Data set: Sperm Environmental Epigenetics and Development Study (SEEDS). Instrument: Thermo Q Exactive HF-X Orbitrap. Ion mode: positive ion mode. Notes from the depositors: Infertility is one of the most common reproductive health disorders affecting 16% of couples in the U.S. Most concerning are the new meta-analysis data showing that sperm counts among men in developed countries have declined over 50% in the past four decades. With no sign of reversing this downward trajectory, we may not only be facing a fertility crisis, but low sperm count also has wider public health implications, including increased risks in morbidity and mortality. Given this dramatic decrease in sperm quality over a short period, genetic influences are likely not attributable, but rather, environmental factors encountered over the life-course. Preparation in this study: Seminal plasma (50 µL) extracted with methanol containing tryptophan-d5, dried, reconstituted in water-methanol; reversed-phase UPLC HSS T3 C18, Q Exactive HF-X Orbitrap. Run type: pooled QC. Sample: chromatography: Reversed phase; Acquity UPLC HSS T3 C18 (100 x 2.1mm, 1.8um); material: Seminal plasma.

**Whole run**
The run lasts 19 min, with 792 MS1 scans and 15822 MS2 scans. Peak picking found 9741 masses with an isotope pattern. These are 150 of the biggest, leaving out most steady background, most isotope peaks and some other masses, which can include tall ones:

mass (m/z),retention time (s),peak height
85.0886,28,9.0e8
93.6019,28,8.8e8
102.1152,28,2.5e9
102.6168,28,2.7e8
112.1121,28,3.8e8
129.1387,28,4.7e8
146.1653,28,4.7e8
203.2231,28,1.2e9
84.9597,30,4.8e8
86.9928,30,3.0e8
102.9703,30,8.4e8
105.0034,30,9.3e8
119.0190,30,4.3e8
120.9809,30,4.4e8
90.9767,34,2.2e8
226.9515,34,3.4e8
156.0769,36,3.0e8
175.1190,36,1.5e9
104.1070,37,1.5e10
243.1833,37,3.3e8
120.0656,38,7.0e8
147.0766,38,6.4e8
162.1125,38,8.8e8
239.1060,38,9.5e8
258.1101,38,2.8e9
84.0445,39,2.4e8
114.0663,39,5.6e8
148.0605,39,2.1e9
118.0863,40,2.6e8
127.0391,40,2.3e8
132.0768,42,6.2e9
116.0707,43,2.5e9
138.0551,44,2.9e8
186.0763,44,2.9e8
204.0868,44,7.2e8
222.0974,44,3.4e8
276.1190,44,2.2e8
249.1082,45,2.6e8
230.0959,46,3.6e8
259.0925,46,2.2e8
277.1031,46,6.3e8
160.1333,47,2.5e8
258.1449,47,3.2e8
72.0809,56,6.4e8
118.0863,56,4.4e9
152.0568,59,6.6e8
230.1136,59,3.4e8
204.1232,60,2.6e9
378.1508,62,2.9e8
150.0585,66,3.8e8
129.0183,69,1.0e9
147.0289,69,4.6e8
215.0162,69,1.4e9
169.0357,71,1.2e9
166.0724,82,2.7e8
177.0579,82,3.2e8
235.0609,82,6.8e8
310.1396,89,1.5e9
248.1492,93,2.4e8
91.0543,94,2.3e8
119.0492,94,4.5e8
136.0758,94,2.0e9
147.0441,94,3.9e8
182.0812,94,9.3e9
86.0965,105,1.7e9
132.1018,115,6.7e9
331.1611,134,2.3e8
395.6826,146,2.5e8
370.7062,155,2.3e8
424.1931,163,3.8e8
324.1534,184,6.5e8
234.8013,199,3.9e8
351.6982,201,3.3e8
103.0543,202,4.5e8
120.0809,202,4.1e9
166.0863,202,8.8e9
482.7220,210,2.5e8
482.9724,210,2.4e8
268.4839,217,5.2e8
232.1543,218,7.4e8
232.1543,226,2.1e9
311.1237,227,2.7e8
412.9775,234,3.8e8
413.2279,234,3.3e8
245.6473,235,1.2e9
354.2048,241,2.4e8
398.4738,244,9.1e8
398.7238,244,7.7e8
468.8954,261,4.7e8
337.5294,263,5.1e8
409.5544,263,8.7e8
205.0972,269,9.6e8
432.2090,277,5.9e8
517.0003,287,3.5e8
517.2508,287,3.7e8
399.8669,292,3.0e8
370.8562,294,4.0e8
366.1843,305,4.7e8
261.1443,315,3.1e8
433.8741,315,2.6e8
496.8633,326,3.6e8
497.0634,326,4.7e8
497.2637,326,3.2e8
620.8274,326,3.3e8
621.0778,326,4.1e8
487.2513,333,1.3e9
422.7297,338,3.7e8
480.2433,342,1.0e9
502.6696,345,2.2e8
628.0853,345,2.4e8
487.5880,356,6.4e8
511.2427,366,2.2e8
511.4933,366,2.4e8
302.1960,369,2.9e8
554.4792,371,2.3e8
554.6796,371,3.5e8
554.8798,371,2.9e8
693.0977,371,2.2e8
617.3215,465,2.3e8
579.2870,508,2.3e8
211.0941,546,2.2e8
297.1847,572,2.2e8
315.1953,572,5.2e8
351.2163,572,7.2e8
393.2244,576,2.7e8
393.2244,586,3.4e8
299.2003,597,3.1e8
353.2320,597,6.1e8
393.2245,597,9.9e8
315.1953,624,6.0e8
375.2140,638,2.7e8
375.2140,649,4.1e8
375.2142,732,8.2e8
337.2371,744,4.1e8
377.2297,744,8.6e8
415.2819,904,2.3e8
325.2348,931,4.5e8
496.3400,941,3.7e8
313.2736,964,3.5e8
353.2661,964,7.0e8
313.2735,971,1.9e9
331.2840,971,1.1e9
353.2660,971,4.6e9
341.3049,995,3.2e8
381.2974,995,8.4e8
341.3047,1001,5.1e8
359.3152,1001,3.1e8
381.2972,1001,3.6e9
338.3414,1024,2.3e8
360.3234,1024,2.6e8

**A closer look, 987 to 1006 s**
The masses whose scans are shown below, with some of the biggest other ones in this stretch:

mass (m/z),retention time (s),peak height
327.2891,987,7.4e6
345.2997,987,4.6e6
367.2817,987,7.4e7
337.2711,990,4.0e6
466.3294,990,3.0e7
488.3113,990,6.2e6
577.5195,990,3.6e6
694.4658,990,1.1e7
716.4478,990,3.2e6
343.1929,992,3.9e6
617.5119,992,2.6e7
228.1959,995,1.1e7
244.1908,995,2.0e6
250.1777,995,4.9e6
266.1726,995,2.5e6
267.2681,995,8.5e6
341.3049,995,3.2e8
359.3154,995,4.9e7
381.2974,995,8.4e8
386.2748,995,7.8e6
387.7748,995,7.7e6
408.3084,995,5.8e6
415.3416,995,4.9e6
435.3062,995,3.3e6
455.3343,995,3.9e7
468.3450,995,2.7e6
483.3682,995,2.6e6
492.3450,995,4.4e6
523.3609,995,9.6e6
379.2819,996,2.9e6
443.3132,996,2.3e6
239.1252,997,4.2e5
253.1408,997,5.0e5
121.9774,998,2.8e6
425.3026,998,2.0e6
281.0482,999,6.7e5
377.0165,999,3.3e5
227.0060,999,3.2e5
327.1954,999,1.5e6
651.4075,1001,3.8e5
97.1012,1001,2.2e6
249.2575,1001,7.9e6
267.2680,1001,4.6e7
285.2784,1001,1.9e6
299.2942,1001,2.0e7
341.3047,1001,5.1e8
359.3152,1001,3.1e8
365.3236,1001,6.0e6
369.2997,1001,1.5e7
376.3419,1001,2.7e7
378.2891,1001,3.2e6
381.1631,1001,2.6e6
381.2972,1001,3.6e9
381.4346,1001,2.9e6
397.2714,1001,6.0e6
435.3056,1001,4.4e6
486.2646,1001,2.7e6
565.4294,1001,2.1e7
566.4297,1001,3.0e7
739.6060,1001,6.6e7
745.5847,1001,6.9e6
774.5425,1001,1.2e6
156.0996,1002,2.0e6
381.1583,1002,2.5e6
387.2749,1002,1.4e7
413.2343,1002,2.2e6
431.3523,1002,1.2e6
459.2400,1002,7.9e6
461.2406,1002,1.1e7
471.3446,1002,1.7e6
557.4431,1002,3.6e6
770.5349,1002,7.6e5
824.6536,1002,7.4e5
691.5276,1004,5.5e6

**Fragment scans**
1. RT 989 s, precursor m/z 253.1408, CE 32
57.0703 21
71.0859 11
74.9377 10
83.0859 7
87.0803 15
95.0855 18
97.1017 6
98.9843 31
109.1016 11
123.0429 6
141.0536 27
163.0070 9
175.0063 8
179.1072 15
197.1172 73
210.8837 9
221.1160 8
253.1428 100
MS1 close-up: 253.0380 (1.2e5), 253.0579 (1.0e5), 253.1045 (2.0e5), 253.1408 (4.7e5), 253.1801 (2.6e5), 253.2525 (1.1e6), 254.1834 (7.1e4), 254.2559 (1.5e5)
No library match. No formula scored well. By mass alone: 109.1016 C8H13+, 97.1017 C7H13+, 95.0855 C7H11+, 87.0803 C5H11O+, 83.0859 C6H11+, 71.0859 C5H11+, 57.0703 C4H9+. The spectrum may be mixed.

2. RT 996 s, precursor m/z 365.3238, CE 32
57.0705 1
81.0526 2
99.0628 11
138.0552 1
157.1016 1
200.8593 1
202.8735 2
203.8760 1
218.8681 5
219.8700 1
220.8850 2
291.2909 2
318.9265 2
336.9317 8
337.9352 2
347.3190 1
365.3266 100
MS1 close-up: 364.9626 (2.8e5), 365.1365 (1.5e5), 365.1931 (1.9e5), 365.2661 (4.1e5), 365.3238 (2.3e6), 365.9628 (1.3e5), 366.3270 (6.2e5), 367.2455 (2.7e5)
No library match. No formula scored well. By mass alone: 157.1016 C12H13+, 138.0552 C7H8NO2+, 57.0705 C4H9+.

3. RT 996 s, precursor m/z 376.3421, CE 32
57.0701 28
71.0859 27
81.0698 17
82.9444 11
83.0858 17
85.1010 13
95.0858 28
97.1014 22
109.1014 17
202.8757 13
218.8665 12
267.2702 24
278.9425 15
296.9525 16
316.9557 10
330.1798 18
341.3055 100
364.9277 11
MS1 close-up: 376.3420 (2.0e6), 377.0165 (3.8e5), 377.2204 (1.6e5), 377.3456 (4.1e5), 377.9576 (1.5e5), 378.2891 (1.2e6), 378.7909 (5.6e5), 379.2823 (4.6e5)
Tentatively the lipid MG 18:0 (C21H42O4, [M+NH4]+). (p = 0.69).
Peak assignments:
57.0701 C4H9+
71.0859 C5H11+
81.0698 C6H9+
83.0858 C6H11+
85.1010 C6H13+
95.0858 C7H11+
97.1014 C7H13+
109.1014 C8H13+
341.3055 C21H41O3+ loss of H2O + NH3

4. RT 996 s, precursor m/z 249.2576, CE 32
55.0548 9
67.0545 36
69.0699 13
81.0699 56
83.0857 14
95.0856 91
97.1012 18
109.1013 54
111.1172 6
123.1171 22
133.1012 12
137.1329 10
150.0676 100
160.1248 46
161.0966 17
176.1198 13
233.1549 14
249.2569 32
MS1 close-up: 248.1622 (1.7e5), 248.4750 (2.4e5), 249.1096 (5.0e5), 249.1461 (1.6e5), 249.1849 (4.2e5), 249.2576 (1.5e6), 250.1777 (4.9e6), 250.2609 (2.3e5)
Composition C18H33+; not identified further. (p = 0.98).
Peak assignments:
55.0548 C4H7+ loss of C14H26
67.0545 C5H7+ loss of C13H26
69.0699 C5H9+ loss of C13H24
81.0699 C6H9+ loss of C12H24
83.0857 C6H11+ loss of C12H22
95.0856 C7H11+ loss of C11H22
97.1012 C7H13+ loss of C11H20
109.1013 C8H13+ loss of C10H20
111.1172 C8H15+ loss of C10H18
123.1171 C9H15+ loss of C9H18
137.1329 C10H17+ loss of C8H16
249.2569 precursor
Chance of each structure for C18H34O [M+H-H2O]+:
octadeca-10,12-dien-9-ol, CCCCCC=CC=CC(O)CCCCCCCC 13%
octadeca-9,12-dien-8-ol, CCCCCC=CCC=CC(O)CCCCCCC 11%
octadeca-8,10-dien-7-ol, CCCCCCCC=CC=CC(O)CCCCCC 11%
octadeca-7,9-dien-6-ol, CCCCCCCCC=CC=CC(O)CCCCC 5%
something else 60%

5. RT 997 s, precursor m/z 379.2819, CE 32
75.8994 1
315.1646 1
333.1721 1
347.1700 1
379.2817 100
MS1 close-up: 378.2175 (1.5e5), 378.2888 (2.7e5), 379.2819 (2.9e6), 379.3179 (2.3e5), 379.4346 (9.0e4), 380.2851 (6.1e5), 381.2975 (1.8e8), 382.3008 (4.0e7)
Composition C21H40NaO4+; not identified further. Another ion of the same compound would help confirm this.

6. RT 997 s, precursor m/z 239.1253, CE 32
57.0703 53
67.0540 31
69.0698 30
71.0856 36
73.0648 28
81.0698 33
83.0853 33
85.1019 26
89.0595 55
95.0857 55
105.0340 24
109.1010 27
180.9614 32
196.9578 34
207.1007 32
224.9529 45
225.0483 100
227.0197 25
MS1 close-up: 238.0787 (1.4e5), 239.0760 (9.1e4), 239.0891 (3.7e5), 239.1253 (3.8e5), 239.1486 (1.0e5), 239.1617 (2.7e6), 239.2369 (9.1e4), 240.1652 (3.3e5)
Ion formula probably C11H20NaO4+. (p = 0.65) The spectrum may be mixed.
Peak assignments:
57.0703 C4H9+ loss of C7H11NaO4
67.0540 C5H7+ loss of C6H13NaO4
69.0698 C5H9+ loss of C6H11NaO4
71.0856 C5H11+ loss of C6H9NaO4
73.0648 C4H9O+ loss of C7H11NaO3
81.0698 C6H9+ loss of C5H11NaO4
83.0853 C6H11+ loss of C5H9NaO4
85.1019 C6H13+ loss of C5H7NaO4
89.0595 C4H9O2+ loss of C7H11NaO2
95.0857 C7H11+ loss of C4H9NaO4
105.0340 C7H5O+
109.1010 C8H13+ loss of C3H7NaO4

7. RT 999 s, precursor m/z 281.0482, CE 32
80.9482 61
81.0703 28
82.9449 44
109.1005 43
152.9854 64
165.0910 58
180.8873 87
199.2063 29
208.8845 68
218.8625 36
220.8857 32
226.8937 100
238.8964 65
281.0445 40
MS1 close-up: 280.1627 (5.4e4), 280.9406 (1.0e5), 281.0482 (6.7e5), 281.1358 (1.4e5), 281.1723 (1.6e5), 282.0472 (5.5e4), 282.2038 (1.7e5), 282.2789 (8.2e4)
Likely inorganic or metal-containing ion. (p = 0.80)

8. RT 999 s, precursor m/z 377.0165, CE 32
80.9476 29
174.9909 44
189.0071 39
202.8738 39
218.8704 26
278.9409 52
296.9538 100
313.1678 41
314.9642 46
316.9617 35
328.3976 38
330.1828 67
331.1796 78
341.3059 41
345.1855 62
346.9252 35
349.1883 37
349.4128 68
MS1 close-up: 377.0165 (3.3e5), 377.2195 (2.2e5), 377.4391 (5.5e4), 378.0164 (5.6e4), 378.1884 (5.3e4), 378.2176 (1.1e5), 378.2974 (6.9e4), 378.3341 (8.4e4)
Likely inorganic or metal-containing ion. This scan alone may not settle the call. (p = 0.78)

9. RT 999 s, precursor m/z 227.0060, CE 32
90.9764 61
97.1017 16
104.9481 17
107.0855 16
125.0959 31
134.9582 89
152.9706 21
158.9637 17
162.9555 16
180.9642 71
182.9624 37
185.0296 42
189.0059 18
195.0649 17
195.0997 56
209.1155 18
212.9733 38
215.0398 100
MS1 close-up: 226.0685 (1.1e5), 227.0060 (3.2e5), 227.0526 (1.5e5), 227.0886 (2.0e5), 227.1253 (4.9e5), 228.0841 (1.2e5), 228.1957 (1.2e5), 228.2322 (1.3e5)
Probably not a sample metabolite as such: nickel adduct ion, NiC6H12NO3Na+. (p = 0.52) The spectrum may be mixed.

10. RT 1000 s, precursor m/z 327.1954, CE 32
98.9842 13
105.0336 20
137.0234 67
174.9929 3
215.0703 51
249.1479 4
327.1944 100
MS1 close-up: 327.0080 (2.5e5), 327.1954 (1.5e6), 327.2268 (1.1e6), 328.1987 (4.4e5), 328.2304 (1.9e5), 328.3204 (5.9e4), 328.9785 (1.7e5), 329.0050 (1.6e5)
Composition C21H27O3+; not identified further. (p = 1.00). Likely class: Benzene and substituted derivatives.
Peak assignments:
105.0336 C7H5O+
137.0234 C7H5O3+ loss of C14H22
215.0703 C13H11O3+ loss of C8H16
249.1479 C15H21O3+ loss of C6H6
327.1944 precursor

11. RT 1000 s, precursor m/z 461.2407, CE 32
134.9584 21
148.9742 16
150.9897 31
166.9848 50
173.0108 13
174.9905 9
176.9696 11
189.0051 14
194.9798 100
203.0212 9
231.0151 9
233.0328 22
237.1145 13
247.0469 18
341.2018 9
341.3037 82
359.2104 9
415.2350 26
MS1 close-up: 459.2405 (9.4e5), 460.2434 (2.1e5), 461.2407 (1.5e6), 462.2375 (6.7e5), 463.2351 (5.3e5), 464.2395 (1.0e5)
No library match. No formula scored well. Losses from the precursor: CH2O2 to 415.2350.

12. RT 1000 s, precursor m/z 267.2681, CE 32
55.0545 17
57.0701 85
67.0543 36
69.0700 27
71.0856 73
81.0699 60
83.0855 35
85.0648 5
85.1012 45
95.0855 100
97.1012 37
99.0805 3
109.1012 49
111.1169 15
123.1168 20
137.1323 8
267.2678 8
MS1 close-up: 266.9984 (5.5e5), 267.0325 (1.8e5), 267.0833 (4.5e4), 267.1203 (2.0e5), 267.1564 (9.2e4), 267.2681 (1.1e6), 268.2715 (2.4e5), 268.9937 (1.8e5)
Composition C18H35O+; not identified further. (p = 1.00). Likely class: Fatty Acyls.
Peak assignments:
55.0545 C4H7+
57.0701 C4H9+
67.0543 C5H7+
69.0700 C5H9+ loss of C13H26O
71.0856 C5H11+ loss of C13H24O
81.0699 C6H9+ loss of C12H26O
83.0855 C6H11+ loss of C12H24O
85.0648 C5H9O+ loss of C13H26
85.1012 C6H13+ loss of C12H22O
95.0855 C7H11+ loss of C11H24O
97.1012 C7H13+ loss of C11H22O
109.1012 C8H13+ loss of C10H22O
111.1169 C8H15+ loss of C10H20O
123.1168 C9H15+ loss of C9H20O
137.1323 C10H17+ loss of C8H18O
267.2678 precursor

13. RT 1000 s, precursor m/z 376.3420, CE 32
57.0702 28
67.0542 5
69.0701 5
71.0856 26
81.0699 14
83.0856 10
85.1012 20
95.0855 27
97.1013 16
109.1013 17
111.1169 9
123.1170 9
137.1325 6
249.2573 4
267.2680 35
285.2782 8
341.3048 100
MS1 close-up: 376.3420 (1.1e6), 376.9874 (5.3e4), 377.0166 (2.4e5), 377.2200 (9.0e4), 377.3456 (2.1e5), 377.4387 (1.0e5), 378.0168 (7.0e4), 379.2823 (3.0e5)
C21H42O4, seen as [M+NH4]+: MG 18:0.
Peak assignments:
71.0856 C5H11+
81.0699 C6H9+
83.0856 C6H11+
85.1012 C6H13+
95.0855 C7H11+
97.1013 C7H13+
109.1013 C8H13+
111.1169 C8H15+
123.1170 C9H15+
137.1325 C10H17+
249.2573 C18H33+
267.2680 C18H35O+
285.2782 C18H37O2+ loss of C3H9NO2
341.3048 C21H41O3+ loss of H2O + NH3

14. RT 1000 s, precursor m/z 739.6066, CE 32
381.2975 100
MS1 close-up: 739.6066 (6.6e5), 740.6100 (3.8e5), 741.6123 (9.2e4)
Comes out with scan 13, and the two masses fit one molecule, C21H42O4, as [M+NH4]+ there and [2M+Na]+ here. That would make the ion C42H84NaO8+.
Peak assignments:
381.2975 C21H42NaO4+

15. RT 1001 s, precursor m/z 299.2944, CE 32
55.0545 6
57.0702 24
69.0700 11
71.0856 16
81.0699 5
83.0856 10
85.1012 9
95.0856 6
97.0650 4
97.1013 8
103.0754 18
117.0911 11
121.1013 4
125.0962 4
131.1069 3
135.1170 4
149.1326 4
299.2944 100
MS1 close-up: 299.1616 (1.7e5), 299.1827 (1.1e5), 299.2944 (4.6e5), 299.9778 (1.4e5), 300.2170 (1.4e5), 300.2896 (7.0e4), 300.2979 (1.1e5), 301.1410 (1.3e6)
Ion C19H39O2+, likely [M+H]+ of C19H38O2; structure open. (p = 0.95).
Peak assignments:
55.0545 C4H7+
57.0702 C4H9+
69.0700 C5H9+
71.0856 C5H11+
81.0699 C6H9+
83.0856 C6H11+
85.1012 C6H13+
95.0856 C7H11+
97.0650 C6H9O+
97.1013 C7H13+
103.0754 C5H11O2+ loss of C14H28
117.0911 C6H13O2+ loss of C13H26
121.1013 C9H13+
125.0962 C8H13O+
131.1069 C7H15O2+ loss of C12H24
135.1170 C10H15+
149.1326 C11H17+
299.2944 precursor

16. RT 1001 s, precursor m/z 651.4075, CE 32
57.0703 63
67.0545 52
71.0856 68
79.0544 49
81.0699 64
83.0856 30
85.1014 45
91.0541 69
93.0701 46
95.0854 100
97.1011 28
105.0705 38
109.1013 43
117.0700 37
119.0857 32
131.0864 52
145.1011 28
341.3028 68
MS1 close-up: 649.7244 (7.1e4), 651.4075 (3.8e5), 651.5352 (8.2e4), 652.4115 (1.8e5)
Ion formula probably C32H55N6O8+. This spectrum alone may not be enough to confirm it. (p = 0.60).
Peak assignments:
57.0703 C4H9+
67.0545 C5H7+
71.0856 C5H11+
79.0544 C6H7+
81.0699 C6H9+
83.0856 C6H11+
85.1014 C6H13+
91.0541 C7H7+
93.0701 C7H9+
95.0854 C7H11+
97.1011 C7H13+
105.0705 C8H9+
109.1013 C8H13+
117.0700 C9H9+
119.0857 C9H11+
131.0864 C10H11+
145.1011 C11H13+
341.3028 C17H37N6O+

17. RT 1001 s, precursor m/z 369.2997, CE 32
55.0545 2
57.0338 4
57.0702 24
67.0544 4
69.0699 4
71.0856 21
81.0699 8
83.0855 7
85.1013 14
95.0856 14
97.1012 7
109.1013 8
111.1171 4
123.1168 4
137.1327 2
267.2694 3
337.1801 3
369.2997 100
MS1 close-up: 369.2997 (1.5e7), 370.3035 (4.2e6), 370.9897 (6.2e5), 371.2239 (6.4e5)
Composition C22H41O4+; not identified further. (p = 0.95).
Peak assignments:
55.0545 C4H7+
57.0338 C3H5O+
57.0702 C4H9+
67.0544 C5H7+
69.0699 C5H9+
71.0856 C5H11+
81.0699 C6H9+
83.0855 C6H11+
85.1013 C6H13+
95.0856 C7H11+
97.1012 C7H13+
109.1013 C8H13+
111.1171 C8H15+
123.1168 C9H15+
137.1327 C10H17+
267.2694 C18H35O+ loss of C4H6O3
369.2997 precursor

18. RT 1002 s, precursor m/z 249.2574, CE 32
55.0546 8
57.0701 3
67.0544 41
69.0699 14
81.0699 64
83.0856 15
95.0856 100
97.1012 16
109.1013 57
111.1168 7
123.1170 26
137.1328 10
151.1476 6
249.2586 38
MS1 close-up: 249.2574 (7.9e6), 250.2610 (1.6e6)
Composition C18H33+; not identified further. (p = 1.00).
Peak assignments:
55.0546 C4H7+ loss of C14H26
67.0544 C5H7+ loss of C13H26
69.0699 C5H9+ loss of C13H24
81.0699 C6H9+ loss of C12H24
83.0856 C6H11+ loss of C12H22
95.0856 C7H11+ loss of C11H22
97.1012 C7H13+ loss of C11H20
109.1013 C8H13+ loss of C10H20
111.1168 C8H15+ loss of C10H18
123.1170 C9H15+ loss of C9H18
137.1328 C10H17+ loss of C8H16
151.1476 C11H19+ loss of C7H14
249.2586 precursor

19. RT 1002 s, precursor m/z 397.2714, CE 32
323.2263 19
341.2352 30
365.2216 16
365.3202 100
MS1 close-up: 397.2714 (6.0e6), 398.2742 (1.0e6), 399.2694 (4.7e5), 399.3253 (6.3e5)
Appears at about the same time as scan 13, and together they fit one molecule, C21H42O4, as [M+NH4]+ there and [M+K]+ here. The ion is then C21H42KO4+.

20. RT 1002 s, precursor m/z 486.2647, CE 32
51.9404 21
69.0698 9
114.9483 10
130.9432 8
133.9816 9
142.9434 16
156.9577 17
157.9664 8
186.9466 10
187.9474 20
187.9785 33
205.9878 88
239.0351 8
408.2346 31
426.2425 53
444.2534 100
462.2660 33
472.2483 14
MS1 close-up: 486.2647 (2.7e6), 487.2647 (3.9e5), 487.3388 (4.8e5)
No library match. No formula scored well. Losses from the precursor: C2H2O to 444.2534. By mass alone: 69.0698 C5H9+.

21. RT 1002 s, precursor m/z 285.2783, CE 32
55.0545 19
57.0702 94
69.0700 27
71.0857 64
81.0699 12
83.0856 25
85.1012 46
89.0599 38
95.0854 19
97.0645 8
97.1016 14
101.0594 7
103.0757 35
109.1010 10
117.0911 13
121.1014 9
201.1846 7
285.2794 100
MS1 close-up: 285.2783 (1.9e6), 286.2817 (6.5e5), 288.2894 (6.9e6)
Tentatively stearic acid, CCCCCCCCCCCCCCCCCC(=O)O or a related isomer (C18H36O2, [M+H]+). (p = 0.51). Likely class: Fatty Acyls.
Peak assignments:
55.0545 C4H7+
57.0702 C4H9+
69.0700 C5H9+
71.0857 C5H11+
81.0699 C6H9+
83.0856 C6H11+
85.1012 C6H13+
95.0854 C7H11+
97.0645 C6H9O+
97.1016 C7H13+ loss of C11H24O2
101.0594 C5H9O2+ loss of C13H28
103.0757 C5H11O2+ loss of C13H26
109.1010 C8H13+
117.0911 C6H13O2+ loss of C12H24
121.1014 C9H13+
201.1846 C12H25O2+ loss of C6H12
285.2794 precursor

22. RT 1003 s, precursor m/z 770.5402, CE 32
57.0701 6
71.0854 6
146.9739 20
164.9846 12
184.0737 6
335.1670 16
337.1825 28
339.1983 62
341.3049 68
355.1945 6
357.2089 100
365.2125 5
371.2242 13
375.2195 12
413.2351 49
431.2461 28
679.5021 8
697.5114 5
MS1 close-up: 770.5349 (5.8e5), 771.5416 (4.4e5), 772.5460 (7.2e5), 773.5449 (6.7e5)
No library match. No formula scored well. By mass alone: 71.0854 C5H11+, 57.0701 C4H9+.

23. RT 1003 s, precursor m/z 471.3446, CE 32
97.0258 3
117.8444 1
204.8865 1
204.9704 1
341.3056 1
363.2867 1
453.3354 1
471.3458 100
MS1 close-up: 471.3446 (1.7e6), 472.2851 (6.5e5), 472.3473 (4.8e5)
Ion formula probably C28H48NaO4+. (p = 0.51).
Peak assignments:
97.0258 C3H6NaO2+
341.3056 C21H41O3+ loss of C7H7NaO
363.2867 C21H40NaO3+ loss of C7H8O
453.3354 C28H46NaO3+ loss of H2O
471.3458 precursor

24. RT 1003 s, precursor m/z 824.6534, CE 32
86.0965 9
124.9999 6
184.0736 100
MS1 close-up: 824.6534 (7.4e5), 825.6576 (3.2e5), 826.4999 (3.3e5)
ether phosphatidylcholine; PC O-40:4; C48H90NO7P; [M+H]+.
Peak assignments:
86.0965 C5H12N+
124.9999 C2H6O4P+
184.0736 C5H15NO4P+

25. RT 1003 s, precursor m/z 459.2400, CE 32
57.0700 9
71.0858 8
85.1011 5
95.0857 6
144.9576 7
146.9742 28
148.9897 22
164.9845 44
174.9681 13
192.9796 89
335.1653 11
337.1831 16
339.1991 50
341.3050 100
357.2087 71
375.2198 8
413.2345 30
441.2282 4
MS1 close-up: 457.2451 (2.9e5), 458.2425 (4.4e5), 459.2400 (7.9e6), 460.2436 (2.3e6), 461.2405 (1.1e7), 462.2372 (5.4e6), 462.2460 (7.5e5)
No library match. No formula scored well. Losses from the precursor: CH2O2 to 413.2345. By mass alone: 95.0857 C7H11+, 85.1011 C6H13+, 71.0858 C5H11+, 57.0700 C4H9+.

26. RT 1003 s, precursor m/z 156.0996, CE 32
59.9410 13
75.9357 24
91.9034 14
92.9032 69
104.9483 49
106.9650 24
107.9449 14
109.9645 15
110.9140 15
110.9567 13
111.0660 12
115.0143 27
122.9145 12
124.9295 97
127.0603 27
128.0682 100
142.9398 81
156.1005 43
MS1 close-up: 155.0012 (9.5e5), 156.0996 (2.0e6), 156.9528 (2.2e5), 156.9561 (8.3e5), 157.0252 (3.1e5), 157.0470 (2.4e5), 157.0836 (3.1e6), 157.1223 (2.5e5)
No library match. No formula scored well. Losses from the precursor: C2H4 to 128.0682.

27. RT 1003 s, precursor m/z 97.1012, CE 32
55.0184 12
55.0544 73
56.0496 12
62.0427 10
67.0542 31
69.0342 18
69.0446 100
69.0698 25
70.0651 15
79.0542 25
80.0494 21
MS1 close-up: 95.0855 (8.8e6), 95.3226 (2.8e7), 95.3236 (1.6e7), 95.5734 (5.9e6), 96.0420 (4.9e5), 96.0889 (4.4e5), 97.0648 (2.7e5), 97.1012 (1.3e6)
Appears at about the same time as scan 13, which has this ion among its fragments, so it may be a piece formed before the scan. Without that clue: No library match. No formula scored well. Losses from the precursor: C2H4 to 69.0698, C3H6 to 55.0544. By mass alone: 69.0698 C5H9+, 67.0542 C5H7+, 55.0544 C4H7+.

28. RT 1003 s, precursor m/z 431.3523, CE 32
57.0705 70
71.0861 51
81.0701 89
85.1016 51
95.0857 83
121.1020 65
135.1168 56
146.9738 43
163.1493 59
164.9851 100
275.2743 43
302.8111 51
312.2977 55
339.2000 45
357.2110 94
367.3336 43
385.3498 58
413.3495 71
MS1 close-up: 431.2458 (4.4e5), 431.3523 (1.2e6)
Ion formula probably C28H47O3+.

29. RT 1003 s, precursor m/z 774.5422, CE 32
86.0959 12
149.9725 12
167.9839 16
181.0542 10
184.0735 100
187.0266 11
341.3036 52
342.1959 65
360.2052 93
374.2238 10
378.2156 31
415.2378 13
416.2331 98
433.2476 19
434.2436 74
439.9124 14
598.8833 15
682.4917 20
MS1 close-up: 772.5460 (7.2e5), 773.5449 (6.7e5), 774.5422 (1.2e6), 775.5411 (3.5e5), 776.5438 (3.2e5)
Level 4: C45H77NO7P+.
Peak assignments:
86.0959 C5H12N+
184.0735 C5H15NO4P+
342.1959 C18H31O4P+•
416.2331 C21H37O6P+•
682.4917 C39H71O7P+•

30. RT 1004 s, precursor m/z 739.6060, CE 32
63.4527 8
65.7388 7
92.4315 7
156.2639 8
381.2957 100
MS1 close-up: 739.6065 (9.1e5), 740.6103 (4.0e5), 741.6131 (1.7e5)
Appears at about the same time as scan 13, and together they fit one molecule, C21H42O4, as [M+NH4]+ there and [2M+Na]+ here. That would make the ion C42H84NaO8+.

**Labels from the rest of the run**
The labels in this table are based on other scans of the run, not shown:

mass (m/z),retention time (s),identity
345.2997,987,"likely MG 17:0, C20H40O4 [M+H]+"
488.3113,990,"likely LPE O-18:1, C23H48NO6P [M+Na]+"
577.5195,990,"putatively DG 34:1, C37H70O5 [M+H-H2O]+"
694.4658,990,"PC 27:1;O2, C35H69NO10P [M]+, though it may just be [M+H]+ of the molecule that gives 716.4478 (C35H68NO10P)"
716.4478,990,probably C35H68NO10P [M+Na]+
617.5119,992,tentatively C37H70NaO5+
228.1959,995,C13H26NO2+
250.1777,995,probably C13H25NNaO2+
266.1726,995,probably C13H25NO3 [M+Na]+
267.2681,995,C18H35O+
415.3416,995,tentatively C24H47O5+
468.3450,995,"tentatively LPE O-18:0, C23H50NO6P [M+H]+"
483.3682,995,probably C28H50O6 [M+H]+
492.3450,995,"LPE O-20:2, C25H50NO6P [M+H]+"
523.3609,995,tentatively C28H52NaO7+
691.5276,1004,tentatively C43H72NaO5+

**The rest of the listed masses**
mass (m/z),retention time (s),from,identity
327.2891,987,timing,probably [M+H-H2O]+ of the molecule that gives 345.2997 (likely MG 17:0)
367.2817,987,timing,probably [M+Na]+ of the molecule that gives 345.2997 (likely MG 17:0)
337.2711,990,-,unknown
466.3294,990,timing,probably [M+H]+ of the molecule that gives 488.3113 (likely LPE O-18:1)
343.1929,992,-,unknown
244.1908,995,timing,probably [M+H]+ of the molecule that gives 266.1726 (C13H25NO3)
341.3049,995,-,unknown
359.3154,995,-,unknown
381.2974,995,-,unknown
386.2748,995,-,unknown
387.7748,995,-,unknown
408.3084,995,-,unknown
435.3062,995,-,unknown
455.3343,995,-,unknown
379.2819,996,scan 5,probably C21H40NaO4+
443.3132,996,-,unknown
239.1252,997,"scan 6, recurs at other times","tentatively C11H20NaO4+ (the spectrum may be mixed) (perhaps background, or a peak's tail)"
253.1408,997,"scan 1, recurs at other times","unknown (perhaps background, or a peak's tail)"
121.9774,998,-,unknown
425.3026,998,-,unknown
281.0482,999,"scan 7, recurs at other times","probably an inorganic or metal-containing ion (perhaps background, or a peak's tail)"
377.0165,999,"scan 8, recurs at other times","probably an inorganic or metal-containing ion (perhaps background, or a peak's tail)"
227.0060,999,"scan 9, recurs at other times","probably a nickel adduct ion (perhaps background, or a peak's tail)"
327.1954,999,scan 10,C21H27O3+
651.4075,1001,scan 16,tentatively C32H55N6O8+
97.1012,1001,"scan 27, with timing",probably an in-source fragment of the molecule that gives 376.3419 (putatively MG 18:0)
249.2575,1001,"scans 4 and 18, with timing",probably [M+H-2H2O]+ of the molecule that gives 285.2784 (tentatively stearic acid or an isomer)
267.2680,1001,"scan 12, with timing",probably [M+H-H2O]+ of the molecule that gives 285.2784 (tentatively stearic acid or an isomer)
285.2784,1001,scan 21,"tentatively stearic acid or an isomer, C18H36O2 [M+H]+"
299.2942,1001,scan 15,probably C19H38O2 [M+H]+
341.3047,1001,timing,probably [M+H-H2O]+ of the molecule that gives 376.3419 (putatively MG 18:0)
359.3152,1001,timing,probably [M+H]+ of the molecule that gives 376.3419 (putatively MG 18:0)
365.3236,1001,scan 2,unknown
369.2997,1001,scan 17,C22H41O4+
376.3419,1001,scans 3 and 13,"putatively MG 18:0, C21H42O4 [M+NH4]+"
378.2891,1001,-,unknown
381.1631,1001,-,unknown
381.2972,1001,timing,probably [M+Na]+ of the molecule that gives 376.3419 (putatively MG 18:0)
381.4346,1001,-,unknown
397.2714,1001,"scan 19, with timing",probably [M+K]+ of the molecule that gives 376.3419 (putatively MG 18:0)
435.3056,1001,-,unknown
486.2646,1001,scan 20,unknown
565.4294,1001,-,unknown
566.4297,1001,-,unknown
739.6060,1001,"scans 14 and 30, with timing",probably [2M+Na]+ of the molecule that gives 376.3419 (putatively MG 18:0)
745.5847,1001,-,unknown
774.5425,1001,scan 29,C45H77NO7P+
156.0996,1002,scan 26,unknown
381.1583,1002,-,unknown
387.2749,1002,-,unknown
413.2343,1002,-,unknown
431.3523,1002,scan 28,tentatively C28H47O3+
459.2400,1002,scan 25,unknown
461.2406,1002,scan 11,unknown
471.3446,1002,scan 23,tentatively C28H48NaO4+
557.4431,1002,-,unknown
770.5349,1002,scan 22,unknown
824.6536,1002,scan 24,"PC O-40:4, C48H90NO7P [M+H]+"

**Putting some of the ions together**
- At 987 s, 3 masses probably come from one molecule, likely MG 17:0 (C20H40O4): 345.2997 [M+H]+, 367.2817 [M+Na]+ and 327.2891 [M+H-H2O]+.
- At 990 s, 2 masses probably come from one molecule, likely LPE O-18:1 (C23H48NO6P): 488.3113 [M+Na]+ and 466.3294 [M+H]+.
- At 995 s, 2 masses probably come from one molecule, C13H25NO3: 266.1726 [M+Na]+ and 244.1908 [M+H]+.
- At 1001 s, 7 masses probably come from one molecule, putatively MG 18:0 (C21H42O4): 376.3419 [M+NH4]+, 359.3152 [M+H]+, 381.2972 [M+Na]+, 397.2714 [M+K]+, 341.3047 [M+H-H2O]+, 739.6060 [2M+Na]+ and 97.1012 fragment.
- At 1001 s, 3 masses probably come from one molecule, tentatively stearic acid or an isomer (C18H36O2): 285.2784 [M+H]+, 267.2680 [M+H-H2O]+ and 249.2575 [M+H-2H2O]+.